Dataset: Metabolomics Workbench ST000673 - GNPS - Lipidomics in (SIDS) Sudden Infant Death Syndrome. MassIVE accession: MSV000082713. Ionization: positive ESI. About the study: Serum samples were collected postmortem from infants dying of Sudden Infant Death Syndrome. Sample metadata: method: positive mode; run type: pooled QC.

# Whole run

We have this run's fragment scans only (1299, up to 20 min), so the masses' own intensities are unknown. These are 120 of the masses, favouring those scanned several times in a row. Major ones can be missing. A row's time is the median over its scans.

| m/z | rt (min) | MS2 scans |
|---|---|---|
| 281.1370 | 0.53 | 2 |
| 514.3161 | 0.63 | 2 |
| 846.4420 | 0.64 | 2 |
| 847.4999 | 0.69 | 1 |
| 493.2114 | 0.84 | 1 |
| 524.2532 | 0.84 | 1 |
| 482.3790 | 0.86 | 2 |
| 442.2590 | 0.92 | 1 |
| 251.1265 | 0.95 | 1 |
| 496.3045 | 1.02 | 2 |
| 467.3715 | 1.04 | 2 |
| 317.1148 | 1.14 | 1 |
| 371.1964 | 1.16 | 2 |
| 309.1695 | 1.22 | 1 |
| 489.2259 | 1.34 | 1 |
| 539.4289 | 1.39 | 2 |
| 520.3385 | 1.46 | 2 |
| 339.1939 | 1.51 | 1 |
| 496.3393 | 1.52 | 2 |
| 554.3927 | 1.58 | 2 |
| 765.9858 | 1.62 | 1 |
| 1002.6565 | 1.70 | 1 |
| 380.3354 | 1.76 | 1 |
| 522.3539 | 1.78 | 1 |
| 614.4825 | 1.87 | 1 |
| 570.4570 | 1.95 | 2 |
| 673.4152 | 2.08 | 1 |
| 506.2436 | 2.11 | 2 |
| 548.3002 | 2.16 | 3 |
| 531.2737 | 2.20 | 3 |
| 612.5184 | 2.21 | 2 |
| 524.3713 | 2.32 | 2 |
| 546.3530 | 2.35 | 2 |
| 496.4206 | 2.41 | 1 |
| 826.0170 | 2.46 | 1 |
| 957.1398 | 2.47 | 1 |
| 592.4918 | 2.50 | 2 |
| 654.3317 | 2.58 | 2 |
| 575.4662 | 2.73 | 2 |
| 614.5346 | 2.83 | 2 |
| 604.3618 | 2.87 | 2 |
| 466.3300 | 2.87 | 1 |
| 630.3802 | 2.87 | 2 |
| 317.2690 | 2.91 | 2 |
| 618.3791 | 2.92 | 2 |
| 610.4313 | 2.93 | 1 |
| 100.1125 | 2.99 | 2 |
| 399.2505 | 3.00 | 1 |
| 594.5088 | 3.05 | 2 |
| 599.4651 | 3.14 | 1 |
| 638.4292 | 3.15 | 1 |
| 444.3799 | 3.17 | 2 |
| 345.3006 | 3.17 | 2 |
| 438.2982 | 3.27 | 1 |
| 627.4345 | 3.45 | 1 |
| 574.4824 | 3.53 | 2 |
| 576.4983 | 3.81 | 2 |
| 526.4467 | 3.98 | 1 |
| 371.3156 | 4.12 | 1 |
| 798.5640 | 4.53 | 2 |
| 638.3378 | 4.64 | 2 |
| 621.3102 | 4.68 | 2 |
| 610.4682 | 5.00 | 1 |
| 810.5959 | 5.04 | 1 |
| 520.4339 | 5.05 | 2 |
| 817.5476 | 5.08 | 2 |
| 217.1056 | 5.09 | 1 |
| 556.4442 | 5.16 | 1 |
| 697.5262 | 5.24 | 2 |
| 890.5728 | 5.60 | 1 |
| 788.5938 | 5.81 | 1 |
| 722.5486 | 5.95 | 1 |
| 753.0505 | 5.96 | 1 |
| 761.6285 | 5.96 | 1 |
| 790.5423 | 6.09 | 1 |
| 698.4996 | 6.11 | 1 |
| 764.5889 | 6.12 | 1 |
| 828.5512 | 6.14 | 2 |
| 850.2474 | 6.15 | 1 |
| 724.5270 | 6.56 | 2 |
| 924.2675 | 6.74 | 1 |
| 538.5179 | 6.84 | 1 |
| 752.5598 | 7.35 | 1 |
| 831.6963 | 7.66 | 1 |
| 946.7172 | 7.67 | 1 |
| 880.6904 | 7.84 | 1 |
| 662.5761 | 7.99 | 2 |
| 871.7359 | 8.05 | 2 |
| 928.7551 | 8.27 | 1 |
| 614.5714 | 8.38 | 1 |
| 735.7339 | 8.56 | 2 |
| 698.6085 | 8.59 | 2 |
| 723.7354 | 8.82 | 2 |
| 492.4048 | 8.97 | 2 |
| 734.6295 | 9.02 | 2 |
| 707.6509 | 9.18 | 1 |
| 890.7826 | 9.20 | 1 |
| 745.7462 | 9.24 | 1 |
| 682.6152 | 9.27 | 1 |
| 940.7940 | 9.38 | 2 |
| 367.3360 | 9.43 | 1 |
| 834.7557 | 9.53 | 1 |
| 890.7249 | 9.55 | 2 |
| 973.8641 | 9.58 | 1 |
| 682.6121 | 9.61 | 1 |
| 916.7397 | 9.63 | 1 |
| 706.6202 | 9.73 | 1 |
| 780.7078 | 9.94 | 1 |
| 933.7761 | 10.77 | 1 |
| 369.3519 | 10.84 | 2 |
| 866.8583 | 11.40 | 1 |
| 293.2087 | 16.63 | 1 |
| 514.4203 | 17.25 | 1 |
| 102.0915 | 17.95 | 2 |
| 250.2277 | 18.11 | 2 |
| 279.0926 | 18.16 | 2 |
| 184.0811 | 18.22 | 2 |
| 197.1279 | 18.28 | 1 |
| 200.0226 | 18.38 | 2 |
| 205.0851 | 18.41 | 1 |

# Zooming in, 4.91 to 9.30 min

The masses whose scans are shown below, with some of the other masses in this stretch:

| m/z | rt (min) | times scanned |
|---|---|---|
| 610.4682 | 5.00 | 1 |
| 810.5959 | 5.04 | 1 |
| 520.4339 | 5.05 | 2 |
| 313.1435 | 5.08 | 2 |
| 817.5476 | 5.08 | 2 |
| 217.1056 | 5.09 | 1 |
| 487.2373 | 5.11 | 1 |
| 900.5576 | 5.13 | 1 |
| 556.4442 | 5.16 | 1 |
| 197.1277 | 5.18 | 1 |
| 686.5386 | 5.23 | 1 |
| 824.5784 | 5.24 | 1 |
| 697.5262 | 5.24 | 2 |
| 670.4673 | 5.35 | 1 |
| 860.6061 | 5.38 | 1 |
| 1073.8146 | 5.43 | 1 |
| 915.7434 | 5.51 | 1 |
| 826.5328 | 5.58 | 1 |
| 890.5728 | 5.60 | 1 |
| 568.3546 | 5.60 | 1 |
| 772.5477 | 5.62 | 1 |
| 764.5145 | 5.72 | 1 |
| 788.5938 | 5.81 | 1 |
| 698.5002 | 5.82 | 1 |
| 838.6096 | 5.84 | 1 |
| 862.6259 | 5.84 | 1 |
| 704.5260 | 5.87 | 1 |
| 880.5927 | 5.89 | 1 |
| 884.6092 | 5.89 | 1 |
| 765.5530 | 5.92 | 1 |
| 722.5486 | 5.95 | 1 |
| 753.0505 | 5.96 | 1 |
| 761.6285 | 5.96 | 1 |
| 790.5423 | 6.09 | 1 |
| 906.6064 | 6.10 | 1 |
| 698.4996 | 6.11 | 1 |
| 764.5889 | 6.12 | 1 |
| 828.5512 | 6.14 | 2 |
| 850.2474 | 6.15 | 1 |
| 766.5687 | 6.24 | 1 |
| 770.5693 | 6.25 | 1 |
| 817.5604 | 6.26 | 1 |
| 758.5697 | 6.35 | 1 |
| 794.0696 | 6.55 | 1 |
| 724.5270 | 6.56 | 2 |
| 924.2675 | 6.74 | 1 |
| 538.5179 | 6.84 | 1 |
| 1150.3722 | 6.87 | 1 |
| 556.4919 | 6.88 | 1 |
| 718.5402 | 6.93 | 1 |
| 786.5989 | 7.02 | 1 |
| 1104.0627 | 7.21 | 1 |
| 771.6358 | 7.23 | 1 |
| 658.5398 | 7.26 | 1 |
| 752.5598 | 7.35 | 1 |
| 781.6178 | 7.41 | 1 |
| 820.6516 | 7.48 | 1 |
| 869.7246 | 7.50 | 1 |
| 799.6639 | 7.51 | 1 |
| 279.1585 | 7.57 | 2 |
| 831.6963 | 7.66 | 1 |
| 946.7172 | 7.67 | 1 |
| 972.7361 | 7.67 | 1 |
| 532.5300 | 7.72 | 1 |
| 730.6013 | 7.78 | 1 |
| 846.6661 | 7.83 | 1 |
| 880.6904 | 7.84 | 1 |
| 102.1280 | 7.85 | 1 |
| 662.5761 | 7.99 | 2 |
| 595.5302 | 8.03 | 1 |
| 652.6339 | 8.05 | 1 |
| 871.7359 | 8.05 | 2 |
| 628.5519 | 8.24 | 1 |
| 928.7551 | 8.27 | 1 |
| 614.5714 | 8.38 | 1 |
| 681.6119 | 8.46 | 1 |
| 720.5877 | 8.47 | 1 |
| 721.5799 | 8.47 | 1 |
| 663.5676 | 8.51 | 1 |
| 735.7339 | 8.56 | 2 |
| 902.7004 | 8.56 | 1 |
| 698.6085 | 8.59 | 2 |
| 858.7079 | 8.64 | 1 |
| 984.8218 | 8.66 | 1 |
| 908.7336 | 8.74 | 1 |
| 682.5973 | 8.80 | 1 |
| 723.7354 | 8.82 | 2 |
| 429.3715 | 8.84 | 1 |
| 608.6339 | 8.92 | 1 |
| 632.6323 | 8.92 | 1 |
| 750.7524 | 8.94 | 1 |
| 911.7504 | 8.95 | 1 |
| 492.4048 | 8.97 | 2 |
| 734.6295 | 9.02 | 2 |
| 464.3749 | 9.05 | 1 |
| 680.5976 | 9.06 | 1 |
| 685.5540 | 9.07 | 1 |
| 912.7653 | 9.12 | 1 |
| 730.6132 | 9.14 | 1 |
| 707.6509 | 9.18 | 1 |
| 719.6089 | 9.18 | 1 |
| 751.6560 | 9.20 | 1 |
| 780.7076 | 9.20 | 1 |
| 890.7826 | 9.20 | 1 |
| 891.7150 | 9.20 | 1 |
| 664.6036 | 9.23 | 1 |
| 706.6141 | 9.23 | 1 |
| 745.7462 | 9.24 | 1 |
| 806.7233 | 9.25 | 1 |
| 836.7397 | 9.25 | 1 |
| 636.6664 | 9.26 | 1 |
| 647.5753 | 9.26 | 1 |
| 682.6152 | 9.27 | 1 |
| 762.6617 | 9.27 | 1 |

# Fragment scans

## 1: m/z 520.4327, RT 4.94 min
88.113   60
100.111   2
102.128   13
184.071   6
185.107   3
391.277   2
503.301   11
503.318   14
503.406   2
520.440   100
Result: Small ions: 102.128 C6H16N+, 88.113 C5H14N+. No formula scored well. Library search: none.

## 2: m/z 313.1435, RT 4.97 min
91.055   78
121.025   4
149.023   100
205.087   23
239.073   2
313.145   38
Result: [M+H]+ of C19H20O4; probably Benzyl butyl phthalate, CCCCOC(=O)c1ccccc1C(=O)OCc1ccccc1 or a near isomer. Class: Benzene and substituted derivatives.
Annotated peaks: m/z 91.055 C7H7+ | m/z 149.023 C8H5O3+ | m/z 205.087 C12H13O3+ | m/z 313.145 C19H21O4+ (precursor)
Ranked candidates for C19H20O4 [M+H]+: Benzyl butyl phthalate, CCCCOC(=O)c1ccccc1C(=O)OCc1ccccc1, p=0.45 | something else, p=0.55

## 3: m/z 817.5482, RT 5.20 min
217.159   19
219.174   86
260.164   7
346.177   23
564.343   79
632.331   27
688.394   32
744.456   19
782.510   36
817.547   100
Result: C48H73N4O7+; most likely C48H69N3O7 as [M+NH4]+. No structure assigned. Class: Benzene and substituted derivatives.
Annotated peaks: m/z 217.159 C15H21O+ | m/z 219.174 C15H23O+ | m/z 260.164 C16H22NO2+ | m/z 346.177 C18H24N3O4+ | m/z 564.343 C33H46N3O5+ | m/z 632.331 C36H46N3O7+ | m/z 688.394 C40H54N3O7+ | m/z 744.456 C44H62N3O7+ (loss of C4H11N) | m/z 782.510 C48H68N3O6+ (loss of H2O + NH3) | m/z 817.547 C48H73N4O7+ (precursor)
Ranked candidates for C48H69N3O7 [M+NH4]+: CC(C)(C)c1cc(Cn2c(=O)n(Cc3cc(C(C)(C)C)c(O)c(C(C)(C)C)c3)c(=O)n(C(O)c3cc(C(C)(C)C)c(O)c(C(C)(C)C)c3)c2=O)cc(C(C)(C)C)c1O (in silico), p=0.12 | CC(C)(C)c1cc(Cn2c(=O)n(Cc3cc(C(C)(C)C)c(O)c(C(C)(C)C)c3)c(=O)n(Cc3cc(C(C)(C)C)c(O)c(C(C)(C)CO)c3)c2=O)cc(C(C)(C)C)c1O (in silico), p=0.04 | something else, p=0.84

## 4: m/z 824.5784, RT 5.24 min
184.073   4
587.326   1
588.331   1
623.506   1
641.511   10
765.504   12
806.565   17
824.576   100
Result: A weak lead: PC 38:5;O, C46H82NO9P, [M+H]+.
Annotated peaks: m/z 184.073 C5H15NO4P+ | m/z 765.504 C43H74O9P+ (loss of C3H9N) | m/z 806.565 C46H81NO8P+ (loss of H2O) | m/z 824.576 C46H83NO9P+ (precursor)

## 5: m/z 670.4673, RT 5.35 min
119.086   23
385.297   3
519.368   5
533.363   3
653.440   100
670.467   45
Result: C40H64NO7+; most likely C40H60O7 as [M+NH4]+. No structure assigned.
Annotated peaks: m/z 119.086 C9H11+ | m/z 519.368 C31H51O6+ | m/z 653.440 C40H61O7+ (loss of NH3) | m/z 670.467 C40H64NO7+ (precursor)

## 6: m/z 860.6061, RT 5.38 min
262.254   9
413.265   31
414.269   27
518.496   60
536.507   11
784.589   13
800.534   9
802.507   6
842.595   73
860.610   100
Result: C46H86NO13+; most likely C46H85NO13 as [M+H]+. No structure assigned. Class: Sphingolipids.
Annotated peaks: m/z 262.254 C18H32N+ | m/z 414.269 C18H40NO9+ | m/z 518.496 C34H64NO2+ | m/z 536.507 C34H66NO3+ | m/z 784.589 C44H82NO10+ (loss of C2H4O3) | m/z 800.534 C43H76O13+• | m/z 842.595 C46H84NO12+ (loss of H2O) | m/z 860.610 C46H86NO13+ (precursor)

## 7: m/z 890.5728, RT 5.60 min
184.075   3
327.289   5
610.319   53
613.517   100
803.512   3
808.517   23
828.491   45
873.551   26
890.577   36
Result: Ion formula C46H85NO13P+; adduct and structure open. Class: Glycerophospholipids.
Annotated peaks: m/z 327.289 C20H39O3+ | m/z 613.517 C40H69O4+ | m/z 873.551 C46H82O13P+ (loss of NH3) | m/z 890.577 C46H85NO13P+ (precursor)

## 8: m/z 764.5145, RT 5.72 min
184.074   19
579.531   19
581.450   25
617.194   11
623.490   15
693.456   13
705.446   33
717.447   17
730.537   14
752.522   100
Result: Ion formula C41H76NNaO8P+; adduct and structure open. Class: Glycerophospholipids.
Annotated peaks: m/z 705.446 C38H67NaO8P+ (loss of C3H9N)

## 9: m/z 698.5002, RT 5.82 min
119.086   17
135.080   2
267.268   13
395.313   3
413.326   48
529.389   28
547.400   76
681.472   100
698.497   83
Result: Best ion formula, uncertain: C42H68NO7+.
Annotated peaks: m/z 119.086 C9H11+ | m/z 267.268 C18H35O+ | m/z 413.326 C24H45O5+ | m/z 529.389 C33H53O5+ | m/z 547.400 C33H55O6+ | m/z 681.472 C42H65O7+ (loss of NH3) | m/z 698.497 C42H68NO7+ (precursor)
Ranked candidates for C42H64O7 [M+NH4]+: CCCCCCCCCCCCCCCCCC(=O)OCC(O)C1OC(c2ccc(C)c(C)c2)OC2COC(c3ccc(C)c(C)c3)OC21, p=0.23 | something else, p=0.77

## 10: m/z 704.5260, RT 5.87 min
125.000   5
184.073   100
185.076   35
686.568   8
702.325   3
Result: PC 30:1, C38H74NO8P, [M+H]+; phosphatidylcholine by its class-specific fragments. Sum composition; the individual chains are not resolved.
Annotated peaks: m/z 125.000 C2H6O4P+ | m/z 184.073 C5H15NO4P+

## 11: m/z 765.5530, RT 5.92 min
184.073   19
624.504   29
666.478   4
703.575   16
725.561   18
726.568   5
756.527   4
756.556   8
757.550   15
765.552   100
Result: A weak lead: SM 38:6;O3, C43H77N2O7P, [M+H]+.
Annotated peaks: m/z 184.073 C5H15NO4P+ | m/z 765.552 C43H78N2O7P+ (precursor)

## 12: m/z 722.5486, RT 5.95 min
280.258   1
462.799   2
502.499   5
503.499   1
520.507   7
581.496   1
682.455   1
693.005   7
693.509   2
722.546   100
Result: Ion formula C40H78NNaO6P+; adduct and structure open. Another ion of the same compound would help confirm this.
Annotated peaks: m/z 581.496 C39H65O3+ | m/z 722.546 C40H78NNaO6P+ (precursor)

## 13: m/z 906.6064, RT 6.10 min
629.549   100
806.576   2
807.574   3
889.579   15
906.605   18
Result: [M+NH4]+ of PI 38:3, C47H85O13P (rule-based lipid annotation).
Annotated peaks: m/z 629.549 C41H73O4+ | m/z 889.579 C47H86O13P+ (loss of NH3) | m/z 906.605 C47H89NO13P+ (precursor)

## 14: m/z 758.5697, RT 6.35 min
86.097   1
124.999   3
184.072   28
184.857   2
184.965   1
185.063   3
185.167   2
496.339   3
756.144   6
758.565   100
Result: Best ion formula, uncertain: C42H81NO8P+. The call may need more than this one scan.

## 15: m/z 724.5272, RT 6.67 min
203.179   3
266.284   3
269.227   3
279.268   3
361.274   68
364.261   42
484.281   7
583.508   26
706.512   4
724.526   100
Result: A weak lead: PE O-36:5, C41H74NO7P, [M+H]+.
Annotated peaks: m/z 203.179 C15H23+ | m/z 266.284 C18H36N+ | m/z 279.268 C19H35O+ | m/z 361.274 C23H37O3+ | m/z 484.281 C25H43NO6P+ | m/z 583.508 C39H67O3+ | m/z 724.526 C41H75NO7P+ (precursor)

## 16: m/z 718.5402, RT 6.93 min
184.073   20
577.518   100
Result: Best ion formula, uncertain: C39H77NO8P+.
Annotated peaks: m/z 184.073 C5H15NO4P+ | m/z 577.518 C37H69O4+

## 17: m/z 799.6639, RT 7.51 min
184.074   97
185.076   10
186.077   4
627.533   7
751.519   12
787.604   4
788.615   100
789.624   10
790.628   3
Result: Ion formula C46H92N2O6P+; adduct and structure open.

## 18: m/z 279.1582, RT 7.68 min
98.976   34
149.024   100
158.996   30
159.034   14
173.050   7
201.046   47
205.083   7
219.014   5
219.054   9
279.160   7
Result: Likely calcium adduct ion: CaC10H27N2O4+.

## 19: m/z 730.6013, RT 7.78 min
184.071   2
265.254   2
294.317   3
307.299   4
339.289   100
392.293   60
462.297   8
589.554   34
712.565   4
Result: Ranked ion formulas (unconfirmed): C45H80NO6+ 0.25. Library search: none.

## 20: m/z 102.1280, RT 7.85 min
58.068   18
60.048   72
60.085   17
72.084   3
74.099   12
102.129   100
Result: Best ion formula, uncertain: C6H16N+. Some main peaks are unassigned, so the spectrum may be mixed.

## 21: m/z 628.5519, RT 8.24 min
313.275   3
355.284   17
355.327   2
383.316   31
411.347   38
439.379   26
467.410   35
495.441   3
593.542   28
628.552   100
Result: Ion formula C37H74NO6+; adduct and structure open. Class: Glycerolipids.
Annotated peaks: m/z 313.275 C19H37O3+ | m/z 355.284 C21H39O4+ | m/z 383.316 C23H43O4+ | m/z 411.347 C25H47O4+ | m/z 439.379 C27H51O4+ | m/z 467.410 C29H55O4+ | m/z 495.441 C31H59O4+

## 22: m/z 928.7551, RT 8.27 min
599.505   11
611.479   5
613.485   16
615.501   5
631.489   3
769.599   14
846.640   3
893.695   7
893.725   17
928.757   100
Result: Best ion formula, uncertain: C57H102NO8+.
Annotated peaks: m/z 599.505 C39H67O4+ | m/z 611.479 C35H65NO7+• | m/z 613.485 C39H65O5+ | m/z 615.501 C39H67O5+ | m/z 769.599 C48H81O7+ | m/z 893.725 C57H97O7+ (loss of H2O + NH3) | m/z 928.757 C57H102NO8+ (precursor)

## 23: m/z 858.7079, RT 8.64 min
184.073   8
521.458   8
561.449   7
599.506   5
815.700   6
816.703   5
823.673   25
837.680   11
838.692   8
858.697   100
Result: Precursor loses H2O + NH3 to 823.673, HNCO to 815.700. No formula scored well. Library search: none.

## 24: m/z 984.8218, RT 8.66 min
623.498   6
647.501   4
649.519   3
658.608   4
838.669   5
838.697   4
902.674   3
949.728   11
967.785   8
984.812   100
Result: No formula scored well. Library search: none.

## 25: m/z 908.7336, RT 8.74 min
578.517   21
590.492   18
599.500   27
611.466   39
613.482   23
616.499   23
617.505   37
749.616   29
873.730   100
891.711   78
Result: Best ion formula, uncertain: C57H98NO7+.
Annotated peaks: m/z 578.517 C36H68NO4+ | m/z 599.500 C39H67O4+ | m/z 611.466 C39H63O5+ | m/z 613.482 C39H65O5+ | m/z 616.499 C38H66NO5+ | m/z 617.505 C38H67NO5+• | m/z 749.616 C45H83NO7+• | m/z 891.711 C57H95O7+ (loss of NH3)

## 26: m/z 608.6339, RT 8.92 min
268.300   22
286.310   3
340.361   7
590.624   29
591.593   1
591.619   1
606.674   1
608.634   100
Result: C40H82NO2+; most likely C40H81NO2 as [M+H]+. No structure assigned. Class: Fatty Acyls.
Annotated peaks: m/z 268.300 C18H38N+ | m/z 286.310 C18H40NO+ | m/z 590.624 C40H80NO+ (loss of H2O) | m/z 608.634 C40H82NO2+ (precursor)

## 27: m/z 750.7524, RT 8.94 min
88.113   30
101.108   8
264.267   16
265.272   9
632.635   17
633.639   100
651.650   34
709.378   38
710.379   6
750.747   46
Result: Small ions: 101.108 C5H13N2+, 88.113 C5H14N+. No formula scored well. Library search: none.

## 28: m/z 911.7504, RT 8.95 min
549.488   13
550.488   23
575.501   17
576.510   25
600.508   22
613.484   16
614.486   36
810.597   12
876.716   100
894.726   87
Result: Best ion formula, uncertain: C57H100NO7+. What was isolated is the M+1 isotope of that ion.

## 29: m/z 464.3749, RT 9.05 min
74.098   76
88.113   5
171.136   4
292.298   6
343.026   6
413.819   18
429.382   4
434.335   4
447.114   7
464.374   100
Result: Best ion formula, uncertain: C28H50NO4+. A better scan would help confirm this.

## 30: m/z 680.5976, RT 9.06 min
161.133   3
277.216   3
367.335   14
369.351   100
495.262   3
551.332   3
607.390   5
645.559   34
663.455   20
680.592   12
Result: C45H78NO3+; most likely C45H74O3 as [M+NH4]+. No structure assigned.
Annotated peaks: m/z 367.335 C27H43+ | m/z 369.351 C27H45+ | m/z 645.559 C45H73O2+ (loss of H2O + NH3) | m/z 680.592 C45H78NO3+ (precursor)

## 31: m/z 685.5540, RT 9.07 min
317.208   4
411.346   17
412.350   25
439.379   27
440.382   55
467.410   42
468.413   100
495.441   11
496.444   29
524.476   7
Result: Comes out with scan 30, and the two masses fit one molecule, C45H74O3, as [M+NH4]+ there and [M+Na]+ here. The ion is then C45H74NaO3+.

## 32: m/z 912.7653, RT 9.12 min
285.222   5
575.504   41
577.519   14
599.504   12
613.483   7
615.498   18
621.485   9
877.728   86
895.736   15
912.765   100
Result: Best ion formula, uncertain: C57H102NO7+.
Annotated peaks: m/z 285.222 C20H29O+ | m/z 575.504 C37H67O4+ | m/z 577.519 C37H69O4+ | m/z 599.504 C39H67O4+ | m/z 613.483 C39H65O5+ | m/z 615.498 C39H67O5+ | m/z 877.728 C57H97O6+ (loss of H2O + NH3) | m/z 895.736 C57H99O7+ (loss of NH3) | m/z 912.765 C57H102NO7+ (precursor)

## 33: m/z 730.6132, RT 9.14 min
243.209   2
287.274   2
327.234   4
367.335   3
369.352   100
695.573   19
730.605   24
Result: Likely the lipid CE 22:6;O (C49H76O3, [M+NH4]+).
Annotated peaks: m/z 327.234 C22H31O2+ | m/z 369.352 C27H45+ | m/z 695.573 C49H75O2+ (loss of H2O + NH3)

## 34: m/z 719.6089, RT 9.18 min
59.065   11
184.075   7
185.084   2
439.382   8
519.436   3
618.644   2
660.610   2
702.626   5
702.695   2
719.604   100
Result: [M+H]+ of SM 35:0;O2, C40H83N2O6P (rule-based lipid annotation). Sum composition; the individual chains are not resolved.

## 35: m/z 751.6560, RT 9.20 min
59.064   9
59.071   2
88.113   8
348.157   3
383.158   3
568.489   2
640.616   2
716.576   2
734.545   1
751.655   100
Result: Best ion formula, uncertain: C45H87N2O6+. Another ion of the same compound would help confirm this.

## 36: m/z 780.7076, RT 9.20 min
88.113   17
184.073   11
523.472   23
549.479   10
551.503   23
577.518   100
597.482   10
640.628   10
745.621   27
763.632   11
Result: Best ion formula, uncertain: C48H94NO6+.
Annotated peaks: m/z 523.472 C33H63O4+ | m/z 549.479 C34H63NO4+• | m/z 551.503 C35H67O4+ | m/z 577.518 C37H69O4+ | m/z 640.628 C40H82NO4+

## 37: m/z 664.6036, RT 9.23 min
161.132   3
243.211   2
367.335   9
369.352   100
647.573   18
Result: cholesteryl ester; CE 18:3; C45H74O2; [M+NH4]+.
Annotated peaks: m/z 367.335 C27H43+ | m/z 369.352 C27H45+ | m/z 647.573 C45H75O2+ (loss of NH3)

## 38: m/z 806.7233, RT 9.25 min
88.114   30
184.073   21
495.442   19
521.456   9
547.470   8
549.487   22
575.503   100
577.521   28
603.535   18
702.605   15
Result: Ion formula C50H96NO6+; adduct and structure open. Class: Glycerolipids.
Annotated peaks: m/z 495.442 C31H59O4+ | m/z 521.456 C33H61O4+ | m/z 547.470 C35H63O4+ | m/z 549.487 C35H65O4+ | m/z 575.503 C37H67O4+ | m/z 577.521 C37H69O4+ | m/z 603.535 C39H71O4+

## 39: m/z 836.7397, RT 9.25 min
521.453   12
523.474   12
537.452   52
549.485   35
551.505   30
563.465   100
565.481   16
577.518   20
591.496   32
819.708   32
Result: C51H98NO7+; most likely C51H94O7 as [M+NH4]+. No structure assigned. Class: Glycerolipids.
Annotated peaks: m/z 523.474 C33H63O4+ | m/z 537.452 C33H61O5+ | m/z 549.485 C35H65O4+ | m/z 551.505 C35H67O4+ | m/z 563.465 C35H63O5+ | m/z 565.481 C35H65O5+ | m/z 577.518 C37H69O4+ | m/z 591.496 C37H67O5+ | m/z 819.708 C51H95O7+ (loss of NH3)

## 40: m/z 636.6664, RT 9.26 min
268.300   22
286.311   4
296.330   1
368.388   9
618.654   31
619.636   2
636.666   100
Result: Tentatively N-[(2S,3R)-3-hydroxyoctadecan-2-yl]tetracosanamide, CCCCCCCCCCCCCCCCCCCCCCCC(=O)NC(C)C(O)CCCCCCCCCCCCCCC or a related isomer (C42H85NO2, [M+H]+).
Annotated peaks: m/z 268.300 C18H38N+ | m/z 286.311 C18H40NO+ | m/z 368.388 C24H50NO+ | m/z 618.654 C42H84NO+ (loss of H2O) | m/z 619.636 C42H83O2+ (loss of NH3) | m/z 636.666 C42H86NO2+ (precursor)

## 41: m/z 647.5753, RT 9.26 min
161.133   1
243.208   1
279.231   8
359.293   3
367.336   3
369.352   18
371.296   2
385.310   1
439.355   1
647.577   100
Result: Elutes with scan 37, and together they fit one molecule, C45H74O2, as [M+NH4]+ there and [M+H]+ here. A weak lead: CE 18:3, C45H74O2, [M+H]+.
Annotated peaks: m/z 161.133 C12H17+ | m/z 279.231 C18H31O2+ | m/z 359.293 C24H39O2+ | m/z 367.336 C27H43+ | m/z 369.352 C27H45+ | m/z 371.296 C25H39O2+ | m/z 385.310 C26H41O2+ | m/z 439.355 C30H47O2+ | m/z 647.577 C45H75O2+ (precursor)

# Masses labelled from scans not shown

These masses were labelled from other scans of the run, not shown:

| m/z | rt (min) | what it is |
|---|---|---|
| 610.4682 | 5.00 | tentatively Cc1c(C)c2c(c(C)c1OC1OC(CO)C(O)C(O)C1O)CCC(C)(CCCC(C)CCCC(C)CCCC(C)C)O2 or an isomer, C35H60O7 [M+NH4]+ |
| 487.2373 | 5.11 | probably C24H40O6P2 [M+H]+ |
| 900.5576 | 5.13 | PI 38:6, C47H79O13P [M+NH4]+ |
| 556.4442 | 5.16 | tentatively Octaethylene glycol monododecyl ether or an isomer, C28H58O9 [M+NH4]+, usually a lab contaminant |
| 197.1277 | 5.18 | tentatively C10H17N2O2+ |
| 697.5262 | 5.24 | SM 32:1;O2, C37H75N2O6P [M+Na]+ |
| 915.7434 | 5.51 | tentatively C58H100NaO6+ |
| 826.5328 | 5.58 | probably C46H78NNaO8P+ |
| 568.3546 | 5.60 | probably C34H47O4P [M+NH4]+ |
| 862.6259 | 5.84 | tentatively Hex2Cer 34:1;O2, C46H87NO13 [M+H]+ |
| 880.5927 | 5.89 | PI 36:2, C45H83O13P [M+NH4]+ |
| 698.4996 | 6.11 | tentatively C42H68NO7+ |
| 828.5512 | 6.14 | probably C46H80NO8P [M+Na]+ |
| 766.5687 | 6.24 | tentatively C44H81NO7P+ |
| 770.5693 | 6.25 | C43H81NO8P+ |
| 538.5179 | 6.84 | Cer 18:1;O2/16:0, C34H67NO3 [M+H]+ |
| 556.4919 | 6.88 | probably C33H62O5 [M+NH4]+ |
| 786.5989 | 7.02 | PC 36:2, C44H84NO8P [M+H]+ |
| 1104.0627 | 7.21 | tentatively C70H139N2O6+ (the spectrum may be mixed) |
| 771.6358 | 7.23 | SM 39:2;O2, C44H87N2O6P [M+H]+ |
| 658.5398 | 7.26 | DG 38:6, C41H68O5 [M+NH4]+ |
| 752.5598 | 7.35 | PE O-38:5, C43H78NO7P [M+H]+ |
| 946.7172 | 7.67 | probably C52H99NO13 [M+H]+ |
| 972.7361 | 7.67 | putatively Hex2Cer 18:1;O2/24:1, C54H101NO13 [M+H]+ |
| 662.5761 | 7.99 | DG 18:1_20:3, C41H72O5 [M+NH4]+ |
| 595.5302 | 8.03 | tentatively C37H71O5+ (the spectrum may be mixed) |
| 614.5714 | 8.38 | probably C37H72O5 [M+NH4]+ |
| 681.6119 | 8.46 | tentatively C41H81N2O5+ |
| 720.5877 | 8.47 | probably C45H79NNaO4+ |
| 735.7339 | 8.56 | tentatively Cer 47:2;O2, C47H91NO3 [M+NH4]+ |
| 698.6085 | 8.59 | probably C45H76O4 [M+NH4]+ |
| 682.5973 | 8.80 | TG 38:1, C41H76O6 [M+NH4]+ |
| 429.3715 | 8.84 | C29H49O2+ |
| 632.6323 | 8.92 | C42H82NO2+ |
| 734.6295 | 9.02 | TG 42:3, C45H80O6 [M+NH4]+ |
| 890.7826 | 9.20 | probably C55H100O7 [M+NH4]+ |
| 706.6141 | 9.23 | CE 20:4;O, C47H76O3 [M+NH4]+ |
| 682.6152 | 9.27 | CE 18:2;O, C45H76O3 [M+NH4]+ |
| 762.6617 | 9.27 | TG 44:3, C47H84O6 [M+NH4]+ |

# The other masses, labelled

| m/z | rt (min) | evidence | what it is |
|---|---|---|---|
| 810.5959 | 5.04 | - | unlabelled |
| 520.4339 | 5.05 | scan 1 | unlabelled |
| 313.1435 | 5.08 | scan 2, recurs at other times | likely Benzyl butyl phthalate or an isomer, C19H20O4 [M+H]+, usually a lab contaminant (perhaps background, or a peak's tail) |
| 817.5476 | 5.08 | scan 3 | probably C48H69N3O7 [M+NH4]+ |
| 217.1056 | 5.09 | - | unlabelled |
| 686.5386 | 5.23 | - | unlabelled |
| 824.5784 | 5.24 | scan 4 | tentatively PC 38:5;O, C46H82NO9P [M+H]+ |
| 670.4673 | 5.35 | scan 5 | probably C40H60O7 [M+NH4]+ |
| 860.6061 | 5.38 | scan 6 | probably C46H85NO13 [M+H]+ |
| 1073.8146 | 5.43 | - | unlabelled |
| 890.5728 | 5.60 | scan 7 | C46H85NO13P+ |
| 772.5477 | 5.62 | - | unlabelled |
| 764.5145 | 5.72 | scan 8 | C41H76NNaO8P+ |
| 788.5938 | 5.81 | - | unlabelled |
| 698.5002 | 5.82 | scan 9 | tentatively C42H68NO7+ |
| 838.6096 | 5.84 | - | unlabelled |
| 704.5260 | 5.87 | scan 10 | PC 30:1, C38H74NO8P [M+H]+ |
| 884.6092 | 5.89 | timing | probably [M+Na]+ of the molecule that gives 862.6259 (tentatively Hex2Cer 34:1;O2) |
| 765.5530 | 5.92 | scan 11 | tentatively SM 38:6;O3, C43H77N2O7P [M+H]+ |
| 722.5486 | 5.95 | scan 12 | probably C40H78NNaO6P+ |
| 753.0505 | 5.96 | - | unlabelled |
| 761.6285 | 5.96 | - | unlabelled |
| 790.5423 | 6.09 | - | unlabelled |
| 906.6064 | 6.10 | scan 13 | PI 38:3, C47H85O13P [M+NH4]+ |
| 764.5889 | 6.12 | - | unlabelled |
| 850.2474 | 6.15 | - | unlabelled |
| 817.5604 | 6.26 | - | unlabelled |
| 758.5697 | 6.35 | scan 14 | tentatively C42H81NO8P+ |
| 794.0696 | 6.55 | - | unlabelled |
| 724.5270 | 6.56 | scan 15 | tentatively PE O-36:5, C41H74NO7P [M+H]+ |
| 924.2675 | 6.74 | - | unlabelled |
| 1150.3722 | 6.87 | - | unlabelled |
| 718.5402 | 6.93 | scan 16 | tentatively C39H77NO8P+ |
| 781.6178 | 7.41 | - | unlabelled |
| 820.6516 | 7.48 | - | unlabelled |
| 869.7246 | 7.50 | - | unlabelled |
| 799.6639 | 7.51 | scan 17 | probably C46H92N2O6P+ |
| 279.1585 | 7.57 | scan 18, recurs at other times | probably a calcium adduct ion (perhaps background, or a peak's tail) |
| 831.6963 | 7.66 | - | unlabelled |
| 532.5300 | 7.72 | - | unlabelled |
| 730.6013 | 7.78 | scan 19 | unlabelled |
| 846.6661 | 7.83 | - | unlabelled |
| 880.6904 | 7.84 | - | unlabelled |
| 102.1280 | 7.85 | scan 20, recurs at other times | tentatively C6H16N+ (the spectrum may be mixed) (perhaps background, or a peak's tail) |
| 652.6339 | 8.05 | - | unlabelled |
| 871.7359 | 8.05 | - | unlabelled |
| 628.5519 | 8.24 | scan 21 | C37H74NO6+ |
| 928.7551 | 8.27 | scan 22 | tentatively C57H102NO8+ |
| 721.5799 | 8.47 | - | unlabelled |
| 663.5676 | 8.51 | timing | probably [M+H-H2O]+ of the molecule that gives 698.6085 (C45H76O4) |
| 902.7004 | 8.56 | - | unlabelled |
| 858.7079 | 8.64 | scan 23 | unlabelled |
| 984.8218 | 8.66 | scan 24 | unlabelled |
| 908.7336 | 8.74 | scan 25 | tentatively C57H98NO7+ |
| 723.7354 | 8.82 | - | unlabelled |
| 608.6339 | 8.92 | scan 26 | probably C40H81NO2 [M+H]+ |
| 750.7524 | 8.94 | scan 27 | unlabelled |
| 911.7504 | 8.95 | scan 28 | perhaps an isotope peak of C57H100NO7+ |
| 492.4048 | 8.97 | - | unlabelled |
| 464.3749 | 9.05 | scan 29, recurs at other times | tentatively C28H50NO4+ (perhaps background, or a peak's tail) |
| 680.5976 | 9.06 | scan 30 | probably C45H74O3 [M+NH4]+ |
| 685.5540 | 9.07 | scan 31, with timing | probably [M+Na]+ of the molecule that gives 680.5976 (C45H74O3) |
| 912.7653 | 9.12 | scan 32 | tentatively C57H102NO7+ |
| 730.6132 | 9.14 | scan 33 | likely CE 22:6;O, C49H76O3 [M+NH4]+ |
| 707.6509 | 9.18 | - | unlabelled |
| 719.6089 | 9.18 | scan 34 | SM 35:0;O2, C40H83N2O6P [M+H]+ |
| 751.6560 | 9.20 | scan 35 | tentatively C45H87N2O6+ |
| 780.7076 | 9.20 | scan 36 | tentatively C48H94NO6+ |
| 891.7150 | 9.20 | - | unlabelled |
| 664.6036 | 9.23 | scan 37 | CE 18:3, C45H74O2 [M+NH4]+ |
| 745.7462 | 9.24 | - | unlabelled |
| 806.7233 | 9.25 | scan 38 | C50H96NO6+ |
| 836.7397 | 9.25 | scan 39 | probably C51H94O7 [M+NH4]+ |
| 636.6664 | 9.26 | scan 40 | tentatively N-[(2S,3R)-3-hydroxyoctadecan-2-yl]tetracosanamide or an isomer, C42H85NO2 [M+H]+ |
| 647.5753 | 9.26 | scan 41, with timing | probably [M+H]+ of the molecule that gives 664.6036 (CE 18:3) |

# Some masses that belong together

- At 5.84 min, 2 masses probably come from one molecule, tentatively Hex2Cer 34:1;O2 (C46H87NO13): 862.6259 [M+H]+ and 884.6092 [M+Na]+.
- At 8.59 min, 2 masses probably come from one molecule, C45H76O4: 698.6085 [M+NH4]+ and 663.5676 [M+H-H2O]+.
- At 9.06 min, 2 masses probably come from one molecule, C45H74O3: 680.5976 [M+NH4]+ and 685.5540 [M+Na]+.
- At 9.23 min, 2 masses probably come from one molecule, CE 18:3 (C45H74O2): 664.6036 [M+NH4]+ and 647.5753 [M+H]+.